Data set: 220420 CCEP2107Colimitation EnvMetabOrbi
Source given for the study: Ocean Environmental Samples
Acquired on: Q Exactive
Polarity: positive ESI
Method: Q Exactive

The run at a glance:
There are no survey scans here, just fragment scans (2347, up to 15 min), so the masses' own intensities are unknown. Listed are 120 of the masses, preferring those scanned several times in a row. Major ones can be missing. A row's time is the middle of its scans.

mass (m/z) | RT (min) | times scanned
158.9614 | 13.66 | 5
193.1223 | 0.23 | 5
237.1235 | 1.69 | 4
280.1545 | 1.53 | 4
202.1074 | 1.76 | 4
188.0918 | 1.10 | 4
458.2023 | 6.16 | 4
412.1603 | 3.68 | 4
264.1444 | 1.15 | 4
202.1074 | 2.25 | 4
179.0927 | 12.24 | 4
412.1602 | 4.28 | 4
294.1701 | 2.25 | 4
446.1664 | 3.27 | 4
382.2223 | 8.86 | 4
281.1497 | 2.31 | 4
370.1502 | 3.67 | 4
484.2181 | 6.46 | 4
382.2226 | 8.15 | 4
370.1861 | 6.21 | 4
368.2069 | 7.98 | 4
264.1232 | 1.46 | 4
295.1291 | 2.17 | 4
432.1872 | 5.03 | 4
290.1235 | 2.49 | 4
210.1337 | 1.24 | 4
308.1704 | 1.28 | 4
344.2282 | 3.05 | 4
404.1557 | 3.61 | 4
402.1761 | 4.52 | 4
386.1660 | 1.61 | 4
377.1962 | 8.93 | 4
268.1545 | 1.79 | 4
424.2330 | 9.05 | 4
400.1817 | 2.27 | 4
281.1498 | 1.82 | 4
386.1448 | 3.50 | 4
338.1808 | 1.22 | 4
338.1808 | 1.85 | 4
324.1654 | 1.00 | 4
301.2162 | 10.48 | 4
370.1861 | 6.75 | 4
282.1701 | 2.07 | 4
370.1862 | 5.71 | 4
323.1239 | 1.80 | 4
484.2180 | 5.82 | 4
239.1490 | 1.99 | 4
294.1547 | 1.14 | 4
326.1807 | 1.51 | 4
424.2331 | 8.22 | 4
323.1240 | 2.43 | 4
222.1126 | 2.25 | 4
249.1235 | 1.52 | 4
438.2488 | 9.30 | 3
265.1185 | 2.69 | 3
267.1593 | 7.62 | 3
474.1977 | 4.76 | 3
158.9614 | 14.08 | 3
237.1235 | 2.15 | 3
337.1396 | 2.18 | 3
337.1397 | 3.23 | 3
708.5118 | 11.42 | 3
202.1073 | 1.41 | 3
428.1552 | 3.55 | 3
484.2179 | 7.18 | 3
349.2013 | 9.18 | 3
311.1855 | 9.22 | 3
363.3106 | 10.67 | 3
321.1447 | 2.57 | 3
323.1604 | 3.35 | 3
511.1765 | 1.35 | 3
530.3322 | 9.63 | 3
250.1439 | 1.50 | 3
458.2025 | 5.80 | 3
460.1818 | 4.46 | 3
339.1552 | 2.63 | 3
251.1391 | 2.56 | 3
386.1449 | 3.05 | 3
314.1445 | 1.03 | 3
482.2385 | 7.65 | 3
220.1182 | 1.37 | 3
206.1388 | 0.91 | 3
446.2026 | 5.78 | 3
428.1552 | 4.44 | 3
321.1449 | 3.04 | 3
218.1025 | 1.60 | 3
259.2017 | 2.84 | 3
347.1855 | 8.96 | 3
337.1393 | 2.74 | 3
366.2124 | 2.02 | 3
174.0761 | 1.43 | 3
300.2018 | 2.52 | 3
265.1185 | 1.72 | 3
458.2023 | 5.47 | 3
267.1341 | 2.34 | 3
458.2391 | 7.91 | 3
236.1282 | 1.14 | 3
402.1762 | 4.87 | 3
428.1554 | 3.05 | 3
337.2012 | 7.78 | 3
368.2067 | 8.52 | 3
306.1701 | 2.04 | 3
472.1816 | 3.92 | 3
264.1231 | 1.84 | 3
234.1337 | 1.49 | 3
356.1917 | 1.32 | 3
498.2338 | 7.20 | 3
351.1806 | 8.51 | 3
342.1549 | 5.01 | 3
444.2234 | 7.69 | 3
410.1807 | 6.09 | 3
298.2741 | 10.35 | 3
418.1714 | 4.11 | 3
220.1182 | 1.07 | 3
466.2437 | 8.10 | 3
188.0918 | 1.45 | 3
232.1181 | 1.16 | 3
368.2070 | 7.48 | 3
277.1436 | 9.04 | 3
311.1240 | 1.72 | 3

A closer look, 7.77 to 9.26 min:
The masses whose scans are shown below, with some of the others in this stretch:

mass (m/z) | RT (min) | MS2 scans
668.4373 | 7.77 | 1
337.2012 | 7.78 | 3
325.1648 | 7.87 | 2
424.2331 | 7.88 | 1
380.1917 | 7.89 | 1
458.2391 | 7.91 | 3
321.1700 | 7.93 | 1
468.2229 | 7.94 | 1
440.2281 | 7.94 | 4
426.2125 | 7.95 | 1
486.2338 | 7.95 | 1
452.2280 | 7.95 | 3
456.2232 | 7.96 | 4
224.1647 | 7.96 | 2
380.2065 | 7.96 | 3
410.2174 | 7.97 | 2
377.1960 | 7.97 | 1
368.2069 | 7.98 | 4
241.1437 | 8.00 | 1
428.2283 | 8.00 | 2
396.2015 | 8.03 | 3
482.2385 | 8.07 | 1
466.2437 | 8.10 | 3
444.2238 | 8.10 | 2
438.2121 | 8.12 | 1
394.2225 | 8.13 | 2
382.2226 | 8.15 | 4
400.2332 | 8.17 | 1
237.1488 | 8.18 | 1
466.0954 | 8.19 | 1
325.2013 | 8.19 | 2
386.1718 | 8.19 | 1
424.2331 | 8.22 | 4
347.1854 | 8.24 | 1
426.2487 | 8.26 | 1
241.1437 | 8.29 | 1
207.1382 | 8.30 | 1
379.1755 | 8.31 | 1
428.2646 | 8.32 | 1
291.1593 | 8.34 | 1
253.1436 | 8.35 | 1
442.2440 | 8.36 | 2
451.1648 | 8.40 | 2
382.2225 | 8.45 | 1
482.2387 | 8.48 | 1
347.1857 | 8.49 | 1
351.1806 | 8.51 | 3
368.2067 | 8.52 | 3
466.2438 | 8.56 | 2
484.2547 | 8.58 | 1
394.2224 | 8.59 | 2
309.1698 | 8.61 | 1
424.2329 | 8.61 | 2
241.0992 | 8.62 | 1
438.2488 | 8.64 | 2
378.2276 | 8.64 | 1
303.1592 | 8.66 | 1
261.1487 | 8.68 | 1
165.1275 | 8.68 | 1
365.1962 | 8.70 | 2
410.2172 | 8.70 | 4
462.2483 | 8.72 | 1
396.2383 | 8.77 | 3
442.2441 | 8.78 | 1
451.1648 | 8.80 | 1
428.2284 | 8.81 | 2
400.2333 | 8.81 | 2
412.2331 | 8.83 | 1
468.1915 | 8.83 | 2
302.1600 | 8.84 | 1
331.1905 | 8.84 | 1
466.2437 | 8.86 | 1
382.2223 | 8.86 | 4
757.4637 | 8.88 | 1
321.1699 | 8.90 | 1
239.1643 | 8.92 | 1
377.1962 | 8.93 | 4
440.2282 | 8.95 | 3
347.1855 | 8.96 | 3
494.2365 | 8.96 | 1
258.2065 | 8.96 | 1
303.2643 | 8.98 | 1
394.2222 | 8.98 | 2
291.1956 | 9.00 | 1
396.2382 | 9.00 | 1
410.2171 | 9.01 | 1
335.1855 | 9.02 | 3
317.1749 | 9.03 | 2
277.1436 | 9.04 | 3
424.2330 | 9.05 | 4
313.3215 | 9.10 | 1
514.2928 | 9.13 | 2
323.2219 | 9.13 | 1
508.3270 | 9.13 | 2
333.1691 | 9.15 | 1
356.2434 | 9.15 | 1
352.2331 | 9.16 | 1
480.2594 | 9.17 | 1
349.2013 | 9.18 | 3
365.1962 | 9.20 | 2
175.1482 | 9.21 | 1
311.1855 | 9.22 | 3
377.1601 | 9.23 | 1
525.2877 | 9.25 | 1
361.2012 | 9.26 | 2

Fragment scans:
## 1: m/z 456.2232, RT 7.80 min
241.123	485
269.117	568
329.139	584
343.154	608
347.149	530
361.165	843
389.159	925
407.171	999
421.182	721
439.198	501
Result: Ion C22H34NO9+, likely [M+NH4]+ of C22H30O9; structure open.
Assigned peaks:
  241.123 C16H17O2+
  329.139 C19H21O5+
  343.154 C20H23O5+
  347.149 C19H23O6+
  361.165 C20H25O6+
  389.159 C21H25O7+
  407.171 C21H27O8+

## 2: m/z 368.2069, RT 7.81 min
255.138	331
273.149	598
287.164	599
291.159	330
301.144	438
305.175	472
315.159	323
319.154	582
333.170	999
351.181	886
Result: Ion C19H30NO6+, likely [M+NH4]+ of C19H26O6; structure open.
Assigned peaks:
  255.138 C17H19O2+
  273.149 C17H21O3+
  287.164 C18H23O3+
  291.159 C17H23O4+ (C2H7NO2 lost)
  301.144 C18H21O4+
  305.175 C18H25O4+ (CH5NO2 lost)
  315.159 C19H23O4+ (2 H2O + NH3 lost)
  319.154 C18H23O5+
  333.170 C19H25O5+ (H2O + NH3 lost)
  351.181 C19H27O6+ (NH3 lost)

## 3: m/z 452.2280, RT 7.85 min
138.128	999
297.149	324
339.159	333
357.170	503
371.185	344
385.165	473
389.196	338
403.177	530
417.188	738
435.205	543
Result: Ion formula C23H34NO8+; adduct and structure open.
Assigned peaks:
  339.159 C21H23O4+
  357.170 C21H25O5+
  371.185 C22H27O5+
  385.165 C22H25O6+
  389.196 C22H29O6+ (CH5NO2 lost)

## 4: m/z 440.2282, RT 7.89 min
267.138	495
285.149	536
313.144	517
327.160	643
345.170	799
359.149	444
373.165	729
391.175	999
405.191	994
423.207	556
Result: Ion C22H34NO8+, likely [M+NH4]+ of C22H30O8; structure open.
Assigned peaks:
  313.144 C19H21O4+
  327.160 C20H23O4+
  345.170 C20H25O5+
  359.149 C20H23O6+
  373.165 C21H25O6+
  391.175 C21H27O7+
  405.191 C22H29O7+ (H2O + NH3 lost)

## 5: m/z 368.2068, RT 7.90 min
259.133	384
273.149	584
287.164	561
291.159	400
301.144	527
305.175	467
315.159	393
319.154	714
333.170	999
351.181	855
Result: Ion C19H30NO6+, likely [M+NH4]+ of C19H26O6; structure open.
Assigned peaks:
  259.133 C16H19O3+
  273.149 C17H21O3+
  287.164 C18H23O3+
  291.159 C17H23O4+ (C2H7NO2 lost)
  301.144 C18H21O4+
  305.175 C18H25O4+ (CH5NO2 lost)
  315.159 C19H23O4+ (2 H2O + NH3 lost)
  319.154 C18H23O5+
  333.170 C19H25O5+ (H2O + NH3 lost)
  351.181 C19H27O6+ (NH3 lost)

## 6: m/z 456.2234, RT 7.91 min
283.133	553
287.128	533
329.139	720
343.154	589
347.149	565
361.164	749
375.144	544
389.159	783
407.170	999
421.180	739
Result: Ion C22H34NO9+, likely [M+NH4]+ of C22H30O9; structure open.
Assigned peaks:
  329.139 C19H21O5+
  343.154 C20H23O5+
  347.149 C19H23O6+
  361.164 C20H25O6+
  375.144 C20H23O7+
  407.170 C21H27O8+

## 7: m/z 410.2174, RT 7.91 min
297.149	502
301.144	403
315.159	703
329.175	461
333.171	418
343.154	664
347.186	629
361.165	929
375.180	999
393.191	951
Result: Ion C21H32NO7+, likely [M+NH4]+ of C21H28O7; structure open.
Assigned peaks:
  297.149 C19H21O3+
  301.144 C18H21O4+
  315.159 C19H23O4+
  329.175 C20H25O4+
  333.171 C19H25O5+ (C2H7NO2 lost)
  343.154 C20H23O5+
  347.186 C20H27O5+ (CH5NO2 lost)
  361.165 C20H25O6+
  375.180 C21H27O6+ (H2O + NH3 lost)
  393.191 C21H29O7+ (NH3 lost)

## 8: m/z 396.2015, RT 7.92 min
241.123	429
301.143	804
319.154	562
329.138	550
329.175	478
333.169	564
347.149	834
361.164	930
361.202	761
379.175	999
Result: Ion C20H30NO7+, likely [M+NH4]+ of C20H26O7; structure open.
Assigned peaks:
  301.143 C18H21O4+
  319.154 C18H23O5+ (C2H7NO2 lost)
  329.138 C19H21O5+
  333.169 C19H25O5+ (CH5NO2 lost)
  347.149 C19H23O6+
  379.175 C20H27O7+ (NH3 lost)

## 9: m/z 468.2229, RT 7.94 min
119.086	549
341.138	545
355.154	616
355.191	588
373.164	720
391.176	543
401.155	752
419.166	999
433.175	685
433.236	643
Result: Ion C23H34NO9+, likely [M+NH4]+ of C23H30O9; structure open.
Assigned peaks:
  119.086 C9H11+
  341.138 C20H21O5+
  355.154 C21H23O5+
  355.191 C22H27O4+
  373.164 C21H25O6+
  391.176 C21H27O7+ (C2H7NO2 lost)

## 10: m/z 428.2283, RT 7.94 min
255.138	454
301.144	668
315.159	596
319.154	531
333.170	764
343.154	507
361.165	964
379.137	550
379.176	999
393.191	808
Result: Ion C21H34NO8+, likely [M+NH4]+ of C21H30O8; structure open.
Assigned peaks:
  301.144 C18H21O4+
  315.159 C19H23O4+
  319.154 C18H23O5+
  333.170 C19H25O5+
  343.154 C20H23O5+
  361.165 C20H25O6+
  379.176 C20H27O7+
  393.191 C21H29O7+ (H2O + NH3 lost)

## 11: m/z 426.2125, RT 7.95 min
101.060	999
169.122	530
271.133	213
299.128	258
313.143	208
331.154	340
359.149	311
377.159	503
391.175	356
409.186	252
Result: Ion C21H32NO8+, likely [M+NH4]+ of C21H28O8; structure open.
Assigned peaks:
  101.060 C5H9O2+
  169.122 C10H17O2+
  299.128 C18H19O4+
  313.143 C19H21O4+
  331.154 C19H23O5+
  359.149 C20H23O6+
  377.159 C20H25O7+
  391.175 C21H27O7+ (H2O + NH3 lost)
  409.186 C21H29O8+ (NH3 lost)

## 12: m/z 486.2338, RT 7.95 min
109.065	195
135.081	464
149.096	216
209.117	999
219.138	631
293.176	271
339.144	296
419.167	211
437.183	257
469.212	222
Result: Best ion formula, uncertain: C23H36NO10+.
Assigned peaks:
  109.065 C7H9O+
  135.081 C9H11O+
  149.096 C10H13O+
  209.117 C12H17O3+
  219.138 C14H19O2+
  293.176 C17H25O4+
  339.144 C17H23O7+

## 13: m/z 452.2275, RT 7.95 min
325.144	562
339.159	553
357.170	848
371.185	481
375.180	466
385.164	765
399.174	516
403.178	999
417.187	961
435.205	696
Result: Ion formula C23H34NO8+; adduct and structure open.
Assigned peaks:
  325.144 C20H21O4+
  339.159 C21H23O4+
  357.170 C21H25O5+
  371.185 C22H27O5+
  375.180 C21H27O6+ (C2H7NO2 lost)
  385.164 C22H25O6+

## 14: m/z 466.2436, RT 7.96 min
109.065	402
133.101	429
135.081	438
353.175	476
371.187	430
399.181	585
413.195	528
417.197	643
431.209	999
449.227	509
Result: Ion C24H36NO8+, likely [M+NH4]+ of C24H32O8; structure open.
Assigned peaks:
  109.065 C7H9O+
  133.101 C10H13+
  135.081 C9H11O+
  353.175 C22H25O4+
  371.187 C22H27O5+
  399.181 C23H27O6+

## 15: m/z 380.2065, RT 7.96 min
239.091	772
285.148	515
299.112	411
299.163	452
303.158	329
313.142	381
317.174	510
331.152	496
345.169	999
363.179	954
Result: Ion C20H30NO6+, likely [M+NH4]+ of C20H26O6; structure open.

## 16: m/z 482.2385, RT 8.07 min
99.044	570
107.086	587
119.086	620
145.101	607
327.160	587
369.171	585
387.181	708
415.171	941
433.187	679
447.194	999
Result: Best ion formula, uncertain: C24H36NO9+.
Assigned peaks:
  99.044 C5H7O2+
  107.086 C8H11+
  119.086 C9H11+
  145.101 C11H13+
  369.171 C22H25O5+
  387.181 C22H27O6+
  433.187 C23H29O8+

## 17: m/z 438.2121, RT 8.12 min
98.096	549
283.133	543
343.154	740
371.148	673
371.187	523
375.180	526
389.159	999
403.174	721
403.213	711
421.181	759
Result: Ion formula C22H32NO8+; adduct and structure open. A better scan would help confirm this.
Assigned peaks:
  343.154 C20H23O5+
  371.148 C21H23O6+
  375.180 C21H27O6+ (CH5NO2 lost)
  389.159 C21H25O7+

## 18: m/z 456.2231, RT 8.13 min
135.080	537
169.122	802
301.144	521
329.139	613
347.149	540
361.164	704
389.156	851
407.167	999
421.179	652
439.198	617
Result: Ion formula C22H34NO9+; adduct and structure open.
Assigned peaks:
  135.080 C9H11O+
  169.122 C10H17O2+
  329.139 C19H21O5+
  347.149 C19H23O6+
  361.164 C20H25O6+
  439.198 C22H31O9+ (NH3 lost)

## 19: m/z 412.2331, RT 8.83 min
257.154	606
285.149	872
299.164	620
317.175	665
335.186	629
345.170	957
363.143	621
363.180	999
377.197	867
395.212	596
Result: Ion C21H34NO7+, likely [M+NH4]+ of C21H30O7; structure open.
Assigned peaks:
  285.149 C18H21O3+
  299.164 C19H23O3+
  317.175 C19H25O4+
  335.186 C19H27O5+ (C2H7NO2 lost)
  345.170 C20H25O5+
  363.180 C20H27O6+
  377.197 C21H29O6+ (H2O + NH3 lost)

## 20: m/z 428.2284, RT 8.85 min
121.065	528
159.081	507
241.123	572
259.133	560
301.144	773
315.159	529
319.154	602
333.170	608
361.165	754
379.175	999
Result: Ion C21H34NO8+, likely [M+NH4]+ of C21H30O8; structure open.
Assigned peaks:
  121.065 C8H9O+
  159.081 C11H11O+
  301.144 C18H21O4+
  315.159 C19H23O4+
  319.154 C18H23O5+
  333.170 C19H25O5+
  361.165 C20H25O6+
  379.175 C20H27O7+

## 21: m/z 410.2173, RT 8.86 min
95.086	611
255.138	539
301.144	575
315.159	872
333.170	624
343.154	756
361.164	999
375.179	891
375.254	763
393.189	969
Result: Ion C21H32NO7+, likely [M+NH4]+ of C21H28O7; structure open.
Assigned peaks:
  95.086 C7H11+
  301.144 C18H21O4+
  315.159 C19H23O4+
  333.170 C19H25O5+ (C2H7NO2 lost)
  343.154 C20H23O5+
  361.164 C20H25O6+

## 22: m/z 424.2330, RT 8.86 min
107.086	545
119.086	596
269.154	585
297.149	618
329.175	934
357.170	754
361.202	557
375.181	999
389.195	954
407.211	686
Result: Ion C22H34NO7+, likely [M+NH4]+ of C22H30O7; structure open.
Assigned peaks:
  107.086 C8H11+
  119.086 C9H11+
  297.149 C19H21O3+
  329.175 C20H25O4+
  357.170 C21H25O5+
  361.202 C21H29O5+ (CH5NO2 lost)
  375.181 C21H27O6+

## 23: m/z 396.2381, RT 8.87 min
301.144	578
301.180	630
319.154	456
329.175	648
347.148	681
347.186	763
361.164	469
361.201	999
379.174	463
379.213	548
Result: Ion C21H34NO6+, likely [M+NH4]+ of C21H30O6; structure open.
Assigned peaks:
  301.144 C18H21O4+
  301.180 C19H25O3+
  319.154 C18H23O5+
  329.175 C20H25O4+
  347.186 C20H27O5+
  361.201 C21H29O5+ (H2O + NH3 lost)
  379.213 C21H31O6+ (NH3 lost)

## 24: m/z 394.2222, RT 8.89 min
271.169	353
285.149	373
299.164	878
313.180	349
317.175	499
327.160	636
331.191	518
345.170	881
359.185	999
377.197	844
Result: Ion C21H32NO6+, likely [M+NH4]+ of C21H28O6; structure open.
Assigned peaks:
  271.169 C18H23O2+
  285.149 C18H21O3+
  299.164 C19H23O3+
  313.180 C20H25O3+
  317.175 C19H25O4+ (C2H7NO2 lost)
  327.160 C20H23O4+
  331.191 C20H27O4+ (CH5NO2 lost)
  345.170 C20H25O5+
  359.185 C21H27O5+ (H2O + NH3 lost)
  377.197 C21H29O6+ (NH3 lost)

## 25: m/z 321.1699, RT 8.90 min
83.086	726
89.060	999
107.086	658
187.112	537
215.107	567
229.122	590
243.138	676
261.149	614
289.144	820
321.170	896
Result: Ion C18H25O5+, likely [M+H]+ of C18H24O5; structure open.
Assigned peaks:
  83.086 C6H11+
  107.086 C8H11+
  187.112 C13H15O+
  215.107 C14H15O2+
  229.122 C15H17O2+ (C3H8O3 lost)
  243.138 C16H19O2+ (C2H6O3 lost)
  261.149 C16H21O3+ (C2H4O2 lost)
  289.144 C17H21O4+ (CH4O lost)
  321.170 C18H25O5+ (precursor)

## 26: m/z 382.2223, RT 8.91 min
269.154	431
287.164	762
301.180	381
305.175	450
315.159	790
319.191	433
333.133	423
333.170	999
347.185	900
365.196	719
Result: Ion C20H32NO6+, likely [M+NH4]+ of C20H28O6; structure open.
Assigned peaks:
  269.154 C18H21O2+
  287.164 C18H23O3+
  301.180 C19H25O3+
  305.175 C18H25O4+ (C2H7NO2 lost)
  315.159 C19H23O4+
  319.191 C19H27O4+ (CH5NO2 lost)
  333.170 C19H25O5+
  347.185 C20H27O5+ (H2O + NH3 lost)
  365.196 C20H29O6+ (NH3 lost)

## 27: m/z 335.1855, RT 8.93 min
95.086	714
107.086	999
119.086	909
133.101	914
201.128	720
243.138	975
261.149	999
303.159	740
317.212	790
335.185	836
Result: Ion formula C19H27O5+; adduct and structure open.
Assigned peaks:
  95.086 C7H11+
  107.086 C8H11+
  119.086 C9H11+
  133.101 C10H13+
  201.128 C14H17O+
  243.138 C16H19O2+ (C3H8O3 lost)
  261.149 C16H21O3+ (C3H6O2 lost)
  303.159 C18H23O4+ (CH4O lost)
  335.185 C19H27O5+ (precursor)

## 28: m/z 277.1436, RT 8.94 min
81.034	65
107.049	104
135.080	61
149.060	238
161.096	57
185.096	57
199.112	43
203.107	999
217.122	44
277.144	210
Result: Ion formula C16H21O4+; adduct and structure open.
Assigned peaks:
  81.034 C5H5O+
  107.049 C7H7O+
  135.080 C9H11O+
  149.060 C9H9O2+
  161.096 C11H13O+
  185.096 C13H13O+ (C3H8O3 lost)
  199.112 C14H15O+ (C2H6O3 lost)
  203.107 C13H15O2+ (C3H6O2 lost)
  217.122 C14H17O2+ (C2H4O2 lost)
  277.144 C16H21O4+ (precursor)

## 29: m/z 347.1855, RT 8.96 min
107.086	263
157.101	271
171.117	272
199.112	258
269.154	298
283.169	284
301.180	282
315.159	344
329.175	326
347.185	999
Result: Ion formula C20H27O5+; adduct and structure open.
Assigned peaks:
  107.086 C8H11+
  157.101 C12H13+
  171.117 C13H15+
  199.112 C14H15O+
  269.154 C18H21O2+ (C2H6O3 lost)
  283.169 C19H23O2+ (CH2O2 + H2O lost)
  301.180 C19H25O3+ (CH2O2 lost)
  315.159 C19H23O4+ (CH4O lost)
  329.175 C20H25O4+ (H2O lost)
  347.185 C20H27O5+ (precursor)

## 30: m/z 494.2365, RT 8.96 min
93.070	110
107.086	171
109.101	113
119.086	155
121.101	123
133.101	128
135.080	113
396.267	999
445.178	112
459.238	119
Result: Tentative formulas, best first: C29H36NO4S+ 0.74. If right, neutral C29H35NO4S, [M+H]+. Under C29H36NO4S+: assigned product ions: 135.080 C9H11O+, 133.101 C10H13+, 121.101 C9H13+, 119.086 C9H11+, 109.101 C8H13+, 107.086 C8H11+, 93.070 C7H9+.

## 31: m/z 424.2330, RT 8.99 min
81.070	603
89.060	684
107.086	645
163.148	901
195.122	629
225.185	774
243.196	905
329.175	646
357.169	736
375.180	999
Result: Ion C22H34NO7+, likely [M+NH4]+ of C22H30O7; structure open.
Assigned peaks:
  81.070 C6H9+
  89.060 C4H9O2+
  107.086 C8H11+
  163.148 C12H19+
  225.185 C14H25O2+
  243.196 C14H27O3+
  329.175 C20H25O4+
  357.169 C21H25O5+
  375.180 C21H27O6+

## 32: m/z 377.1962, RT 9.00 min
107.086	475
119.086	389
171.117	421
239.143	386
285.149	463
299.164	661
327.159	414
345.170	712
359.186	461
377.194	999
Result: Elutes with scan 24, and the two masses fit one molecule, C21H28O6, as [M+NH4]+ there and [M+H]+ here. So this ion is probably C21H29O6+.
Assigned peaks:
  107.086 C8H11+
  119.086 C9H11+
  171.117 C13H15+
  239.143 C17H19O+
  285.149 C18H21O3+ (C3H8O3 lost)
  299.164 C19H23O3+ (C2H6O3 lost)
  327.159 C20H23O4+
  345.170 C20H25O5+ (CH4O lost)
  359.186 C21H27O5+ (H2O lost)
  377.194 C21H29O6+ (precursor)

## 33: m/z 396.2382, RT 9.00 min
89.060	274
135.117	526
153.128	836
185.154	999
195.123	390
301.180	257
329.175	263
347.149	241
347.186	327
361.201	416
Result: Ion C21H34NO6+, likely [M+NH4]+ of C21H30O6; structure open.
Assigned peaks:
  135.117 C10H15+
  153.128 C10H17O+
  185.154 C11H21O2+
  195.123 C8H19O5+
  301.180 C19H25O3+
  329.175 C20H25O4+
  347.186 C20H27O5+
  361.201 C21H29O5+ (H2O + NH3 lost)

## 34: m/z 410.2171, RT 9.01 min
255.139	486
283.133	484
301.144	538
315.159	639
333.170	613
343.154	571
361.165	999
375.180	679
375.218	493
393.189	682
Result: Ion C21H32NO7+, likely [M+NH4]+ of C21H28O7; structure open.
Assigned peaks:
  283.133 C18H19O3+
  301.144 C18H21O4+
  315.159 C19H23O4+
  333.170 C19H25O5+ (C2H7NO2 lost)
  343.154 C20H23O5+
  361.165 C20H25O6+
  375.180 C21H27O6+ (H2O + NH3 lost)

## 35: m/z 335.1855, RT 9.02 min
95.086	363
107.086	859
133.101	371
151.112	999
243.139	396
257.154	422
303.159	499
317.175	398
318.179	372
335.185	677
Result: Ion formula C19H27O5+; adduct and structure open.
Assigned peaks:
  95.086 C7H11+
  107.086 C8H11+
  133.101 C10H13+
  151.112 C10H15O+
  243.139 C16H19O2+ (C3H8O3 lost)
  257.154 C17H21O2+ (C2H6O3 lost)
  303.159 C18H23O4+ (CH4O lost)
  317.175 C19H25O4+ (H2O lost)
  335.185 C19H27O5+ (precursor)

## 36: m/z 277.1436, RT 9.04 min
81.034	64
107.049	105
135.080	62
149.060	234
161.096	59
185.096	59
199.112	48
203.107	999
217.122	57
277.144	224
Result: Ion formula C16H21O4+; adduct and structure open.
Assigned peaks:
  81.034 C5H5O+
  107.049 C7H7O+
  135.080 C9H11O+
  149.060 C9H9O2+
  161.096 C11H13O+
  185.096 C13H13O+ (C3H8O3 lost)
  199.112 C14H15O+ (C2H6O3 lost)
  203.107 C13H15O2+ (C3H6O2 lost)
  217.122 C14H17O2+ (C2H4O2 lost)
  277.144 C16H21O4+ (precursor)

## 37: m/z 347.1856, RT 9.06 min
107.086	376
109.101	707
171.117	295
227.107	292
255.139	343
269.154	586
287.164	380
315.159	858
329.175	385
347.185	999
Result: Ion formula C20H27O5+; adduct and structure open.
Assigned peaks:
  107.086 C8H11+
  109.101 C8H13+
  171.117 C13H15+
  227.107 C15H15O2+
  269.154 C18H21O2+ (C2H6O3 lost)
  287.164 C18H23O3+ (C2H4O2 lost)
  315.159 C19H23O4+ (CH4O lost)
  329.175 C20H25O4+ (H2O lost)
  347.185 C20H27O5+ (precursor)

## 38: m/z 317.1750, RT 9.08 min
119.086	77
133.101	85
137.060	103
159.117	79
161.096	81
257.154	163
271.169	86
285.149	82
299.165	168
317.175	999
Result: Ion formula C19H25O4+; adduct and structure open.
Assigned peaks:
  119.086 C9H11+
  133.101 C10H13+
  137.060 C8H9O2+
  159.117 C12H15+
  161.096 C11H13O+
  257.154 C17H21O2+ (C2H4O2 lost)
  271.169 C18H23O2+ (CH2O2 lost)
  285.149 C18H21O3+ (CH4O lost)
  299.165 C19H23O3+ (H2O lost)
  317.175 C19H25O4+ (precursor)

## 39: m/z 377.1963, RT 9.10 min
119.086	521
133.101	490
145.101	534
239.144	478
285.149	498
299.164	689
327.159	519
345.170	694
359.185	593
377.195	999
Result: This mass peaks at the same time as that of scan 24, and the two masses fit one molecule, C21H28O6, as [M+NH4]+ there and [M+H]+ here. That would make the ion C21H29O6+.
Assigned peaks:
  119.086 C9H11+
  133.101 C10H13+
  145.101 C11H13+
  239.144 C17H19O+
  285.149 C18H21O3+ (C3H8O3 lost)
  299.164 C19H23O3+ (C2H6O3 lost)
  327.159 C20H23O4+
  345.170 C20H25O5+ (CH4O lost)
  359.185 C21H27O5+ (H2O lost)
  377.195 C21H29O6+ (precursor)

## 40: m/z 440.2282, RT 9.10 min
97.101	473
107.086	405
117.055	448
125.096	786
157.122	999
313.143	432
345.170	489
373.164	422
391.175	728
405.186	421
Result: Ion C22H34NO8+, likely [M+NH4]+ of C22H30O8; structure open.
Assigned peaks:
  97.101 C7H13+
  107.086 C8H11+
  117.055 C5H9O3+
  125.096 C8H13O+
  157.122 C9H17O2+
  313.143 C19H21O4+
  345.170 C20H25O5+
  373.164 C21H25O6+
  391.175 C21H27O7+

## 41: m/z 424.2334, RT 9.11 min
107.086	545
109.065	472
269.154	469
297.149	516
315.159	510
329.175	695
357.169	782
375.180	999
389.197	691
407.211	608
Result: Ion C22H34NO7+, likely [M+NH4]+ of C22H30O7; structure open.
Assigned peaks:
  107.086 C8H11+
  109.065 C7H9O+
  297.149 C19H21O3+
  315.159 C19H23O4+
  329.175 C20H25O4+
  357.169 C21H25O5+
  375.180 C21H27O6+
  389.197 C22H29O6+ (H2O + NH3 lost)

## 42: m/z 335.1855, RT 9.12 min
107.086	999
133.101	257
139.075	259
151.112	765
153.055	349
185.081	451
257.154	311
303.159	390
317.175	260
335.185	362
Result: Ion formula C19H27O5+; adduct and structure open.
Assigned peaks:
  107.086 C8H11+
  133.101 C10H13+
  139.075 C8H11O2+
  151.112 C10H15O+
  153.055 C8H9O3+
  185.081 C9H13O4+
  257.154 C17H21O2+ (C2H6O3 lost)
  303.159 C18H23O4+ (CH4O lost)
  317.175 C19H25O4+ (H2O lost)
  335.185 C19H27O5+ (precursor)

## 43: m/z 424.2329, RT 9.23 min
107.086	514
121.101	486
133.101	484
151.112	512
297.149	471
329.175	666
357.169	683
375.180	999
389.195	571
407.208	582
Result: Ion C22H34NO7+, likely [M+NH4]+ of C22H30O7; structure open.
Assigned peaks:
  107.086 C8H11+
  121.101 C9H13+
  133.101 C10H13+
  151.112 C10H15O+
  297.149 C19H21O3+
  329.175 C20H25O4+
  357.169 C21H25O5+
  375.180 C21H27O6+

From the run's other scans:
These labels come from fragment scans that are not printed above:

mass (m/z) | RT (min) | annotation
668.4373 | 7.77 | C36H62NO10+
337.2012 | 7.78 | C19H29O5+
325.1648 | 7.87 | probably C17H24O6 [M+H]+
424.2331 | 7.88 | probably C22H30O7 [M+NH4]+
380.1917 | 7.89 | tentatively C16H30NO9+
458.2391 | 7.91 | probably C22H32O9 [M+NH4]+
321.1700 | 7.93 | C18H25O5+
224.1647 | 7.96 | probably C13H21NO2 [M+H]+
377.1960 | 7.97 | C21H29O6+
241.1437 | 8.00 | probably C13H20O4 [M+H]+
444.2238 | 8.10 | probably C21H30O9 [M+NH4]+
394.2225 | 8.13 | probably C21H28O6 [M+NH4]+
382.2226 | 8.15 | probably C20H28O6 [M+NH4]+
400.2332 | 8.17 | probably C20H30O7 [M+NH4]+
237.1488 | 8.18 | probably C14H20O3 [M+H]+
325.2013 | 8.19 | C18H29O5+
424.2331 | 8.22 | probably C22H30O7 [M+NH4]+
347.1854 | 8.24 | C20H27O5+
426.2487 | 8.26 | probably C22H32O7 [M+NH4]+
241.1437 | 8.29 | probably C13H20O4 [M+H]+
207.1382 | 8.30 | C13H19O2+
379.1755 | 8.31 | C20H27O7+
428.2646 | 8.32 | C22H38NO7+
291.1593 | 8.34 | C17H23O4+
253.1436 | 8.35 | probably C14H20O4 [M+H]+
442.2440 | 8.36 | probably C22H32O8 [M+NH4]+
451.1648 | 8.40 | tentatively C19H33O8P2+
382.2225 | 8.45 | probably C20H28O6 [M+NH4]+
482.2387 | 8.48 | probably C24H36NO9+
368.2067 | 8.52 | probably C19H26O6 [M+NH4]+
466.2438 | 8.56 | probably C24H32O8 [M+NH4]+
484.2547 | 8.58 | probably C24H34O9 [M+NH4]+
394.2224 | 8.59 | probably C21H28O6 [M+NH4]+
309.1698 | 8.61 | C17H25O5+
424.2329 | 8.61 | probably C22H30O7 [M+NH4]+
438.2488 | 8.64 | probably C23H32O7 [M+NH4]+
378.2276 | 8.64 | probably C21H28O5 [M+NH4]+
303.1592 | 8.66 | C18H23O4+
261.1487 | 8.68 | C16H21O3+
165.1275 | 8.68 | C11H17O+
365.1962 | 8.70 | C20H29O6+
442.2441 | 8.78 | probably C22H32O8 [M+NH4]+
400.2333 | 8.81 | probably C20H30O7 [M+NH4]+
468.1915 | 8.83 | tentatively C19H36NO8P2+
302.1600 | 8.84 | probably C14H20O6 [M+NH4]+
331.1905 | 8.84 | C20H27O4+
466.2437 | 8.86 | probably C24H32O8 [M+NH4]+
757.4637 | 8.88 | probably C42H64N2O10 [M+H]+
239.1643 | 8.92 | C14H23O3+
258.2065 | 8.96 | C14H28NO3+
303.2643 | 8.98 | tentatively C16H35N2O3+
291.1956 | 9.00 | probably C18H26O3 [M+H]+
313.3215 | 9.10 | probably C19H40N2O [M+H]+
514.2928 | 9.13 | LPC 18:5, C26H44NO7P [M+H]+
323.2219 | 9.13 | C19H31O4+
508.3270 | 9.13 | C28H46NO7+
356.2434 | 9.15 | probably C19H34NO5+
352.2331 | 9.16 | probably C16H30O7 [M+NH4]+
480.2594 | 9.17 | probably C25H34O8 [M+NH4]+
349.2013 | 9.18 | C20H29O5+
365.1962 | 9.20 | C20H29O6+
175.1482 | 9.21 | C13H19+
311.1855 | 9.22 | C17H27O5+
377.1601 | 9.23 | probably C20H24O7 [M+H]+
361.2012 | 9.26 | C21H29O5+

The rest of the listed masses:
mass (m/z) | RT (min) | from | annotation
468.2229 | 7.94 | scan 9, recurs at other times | probably C23H30O9 [M+NH4]+ (perhaps background, or a peak's tail)
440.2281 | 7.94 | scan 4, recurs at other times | probably C22H30O8 [M+NH4]+ (perhaps background, or a peak's tail)
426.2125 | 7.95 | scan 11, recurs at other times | probably C21H28O8 [M+NH4]+ (perhaps background, or a peak's tail)
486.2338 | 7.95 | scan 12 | tentatively C23H36NO10+
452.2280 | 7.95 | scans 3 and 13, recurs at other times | C23H34NO8+ (perhaps background, or a peak's tail)
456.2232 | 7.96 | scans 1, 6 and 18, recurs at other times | probably C22H30O9 [M+NH4]+ (perhaps background, or a peak's tail)
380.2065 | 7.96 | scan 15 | probably C20H26O6 [M+NH4]+
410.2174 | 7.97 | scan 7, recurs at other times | probably C21H28O7 [M+NH4]+ (perhaps background, or a peak's tail)
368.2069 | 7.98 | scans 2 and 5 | probably C19H26O6 [M+NH4]+
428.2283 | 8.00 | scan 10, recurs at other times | probably C21H30O8 [M+NH4]+ (perhaps background, or a peak's tail)
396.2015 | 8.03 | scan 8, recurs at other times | probably C20H26O7 [M+NH4]+ (perhaps background, or a peak's tail)
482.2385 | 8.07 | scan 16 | tentatively C24H36NO9+
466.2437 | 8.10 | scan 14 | probably C24H32O8 [M+NH4]+
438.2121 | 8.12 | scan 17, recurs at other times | probably C22H32NO8+ (perhaps background, or a peak's tail)
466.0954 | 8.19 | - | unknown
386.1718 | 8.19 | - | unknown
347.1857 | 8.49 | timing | probably [M+H-H2O]+ of the molecule that gives 382.2225 (C20H28O6)
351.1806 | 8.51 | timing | probably [M+H]+ of the molecule that gives 368.2067 (C19H26O6)
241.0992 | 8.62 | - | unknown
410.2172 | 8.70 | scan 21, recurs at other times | probably C21H28O7 [M+NH4]+ (perhaps background, or a peak's tail)
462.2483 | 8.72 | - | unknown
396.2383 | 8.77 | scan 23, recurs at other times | probably C21H30O6 [M+NH4]+ (perhaps background, or a peak's tail)
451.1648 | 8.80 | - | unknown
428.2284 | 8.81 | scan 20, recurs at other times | probably C21H30O8 [M+NH4]+ (perhaps background, or a peak's tail)
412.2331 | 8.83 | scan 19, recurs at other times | probably C21H30O7 [M+NH4]+ (perhaps background, or a peak's tail)
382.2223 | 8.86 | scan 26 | probably C20H28O6 [M+NH4]+
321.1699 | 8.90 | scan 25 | probably C18H24O5 [M+H]+
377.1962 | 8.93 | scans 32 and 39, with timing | probably [M+H]+ of the molecule that gives 394.2222 (C21H28O6)
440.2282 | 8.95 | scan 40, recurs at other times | probably C22H30O8 [M+NH4]+ (perhaps background, or a peak's tail)
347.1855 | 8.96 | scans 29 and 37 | C20H27O5+
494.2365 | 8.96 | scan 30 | unknown
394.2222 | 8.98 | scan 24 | probably C21H28O6 [M+NH4]+
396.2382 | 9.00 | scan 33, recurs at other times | probably C21H30O6 [M+NH4]+ (perhaps background, or a peak's tail)
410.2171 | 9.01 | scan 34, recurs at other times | probably C21H28O7 [M+NH4]+ (perhaps background, or a peak's tail)
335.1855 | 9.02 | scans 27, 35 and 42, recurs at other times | C19H27O5+ (perhaps background, or a peak's tail)
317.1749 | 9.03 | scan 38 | C19H25O4+
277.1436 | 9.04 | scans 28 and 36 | C16H21O4+
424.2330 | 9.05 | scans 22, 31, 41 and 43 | probably C22H30O7 [M+NH4]+
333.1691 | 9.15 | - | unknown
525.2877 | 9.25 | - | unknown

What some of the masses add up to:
- At 8.45 min, 2 masses probably come from one molecule, C20H28O6: 382.2225 [M+NH4]+ and 347.1857 [M+H-H2O]+.
- At 8.52 min, 2 masses probably come from one molecule, C19H26O6: 368.2067 [M+NH4]+ and 351.1806 [M+H]+.
- At 8.98 min, 2 masses probably come from one molecule, C21H28O6: 394.2222 [M+NH4]+ and 377.1962 [M+H]+.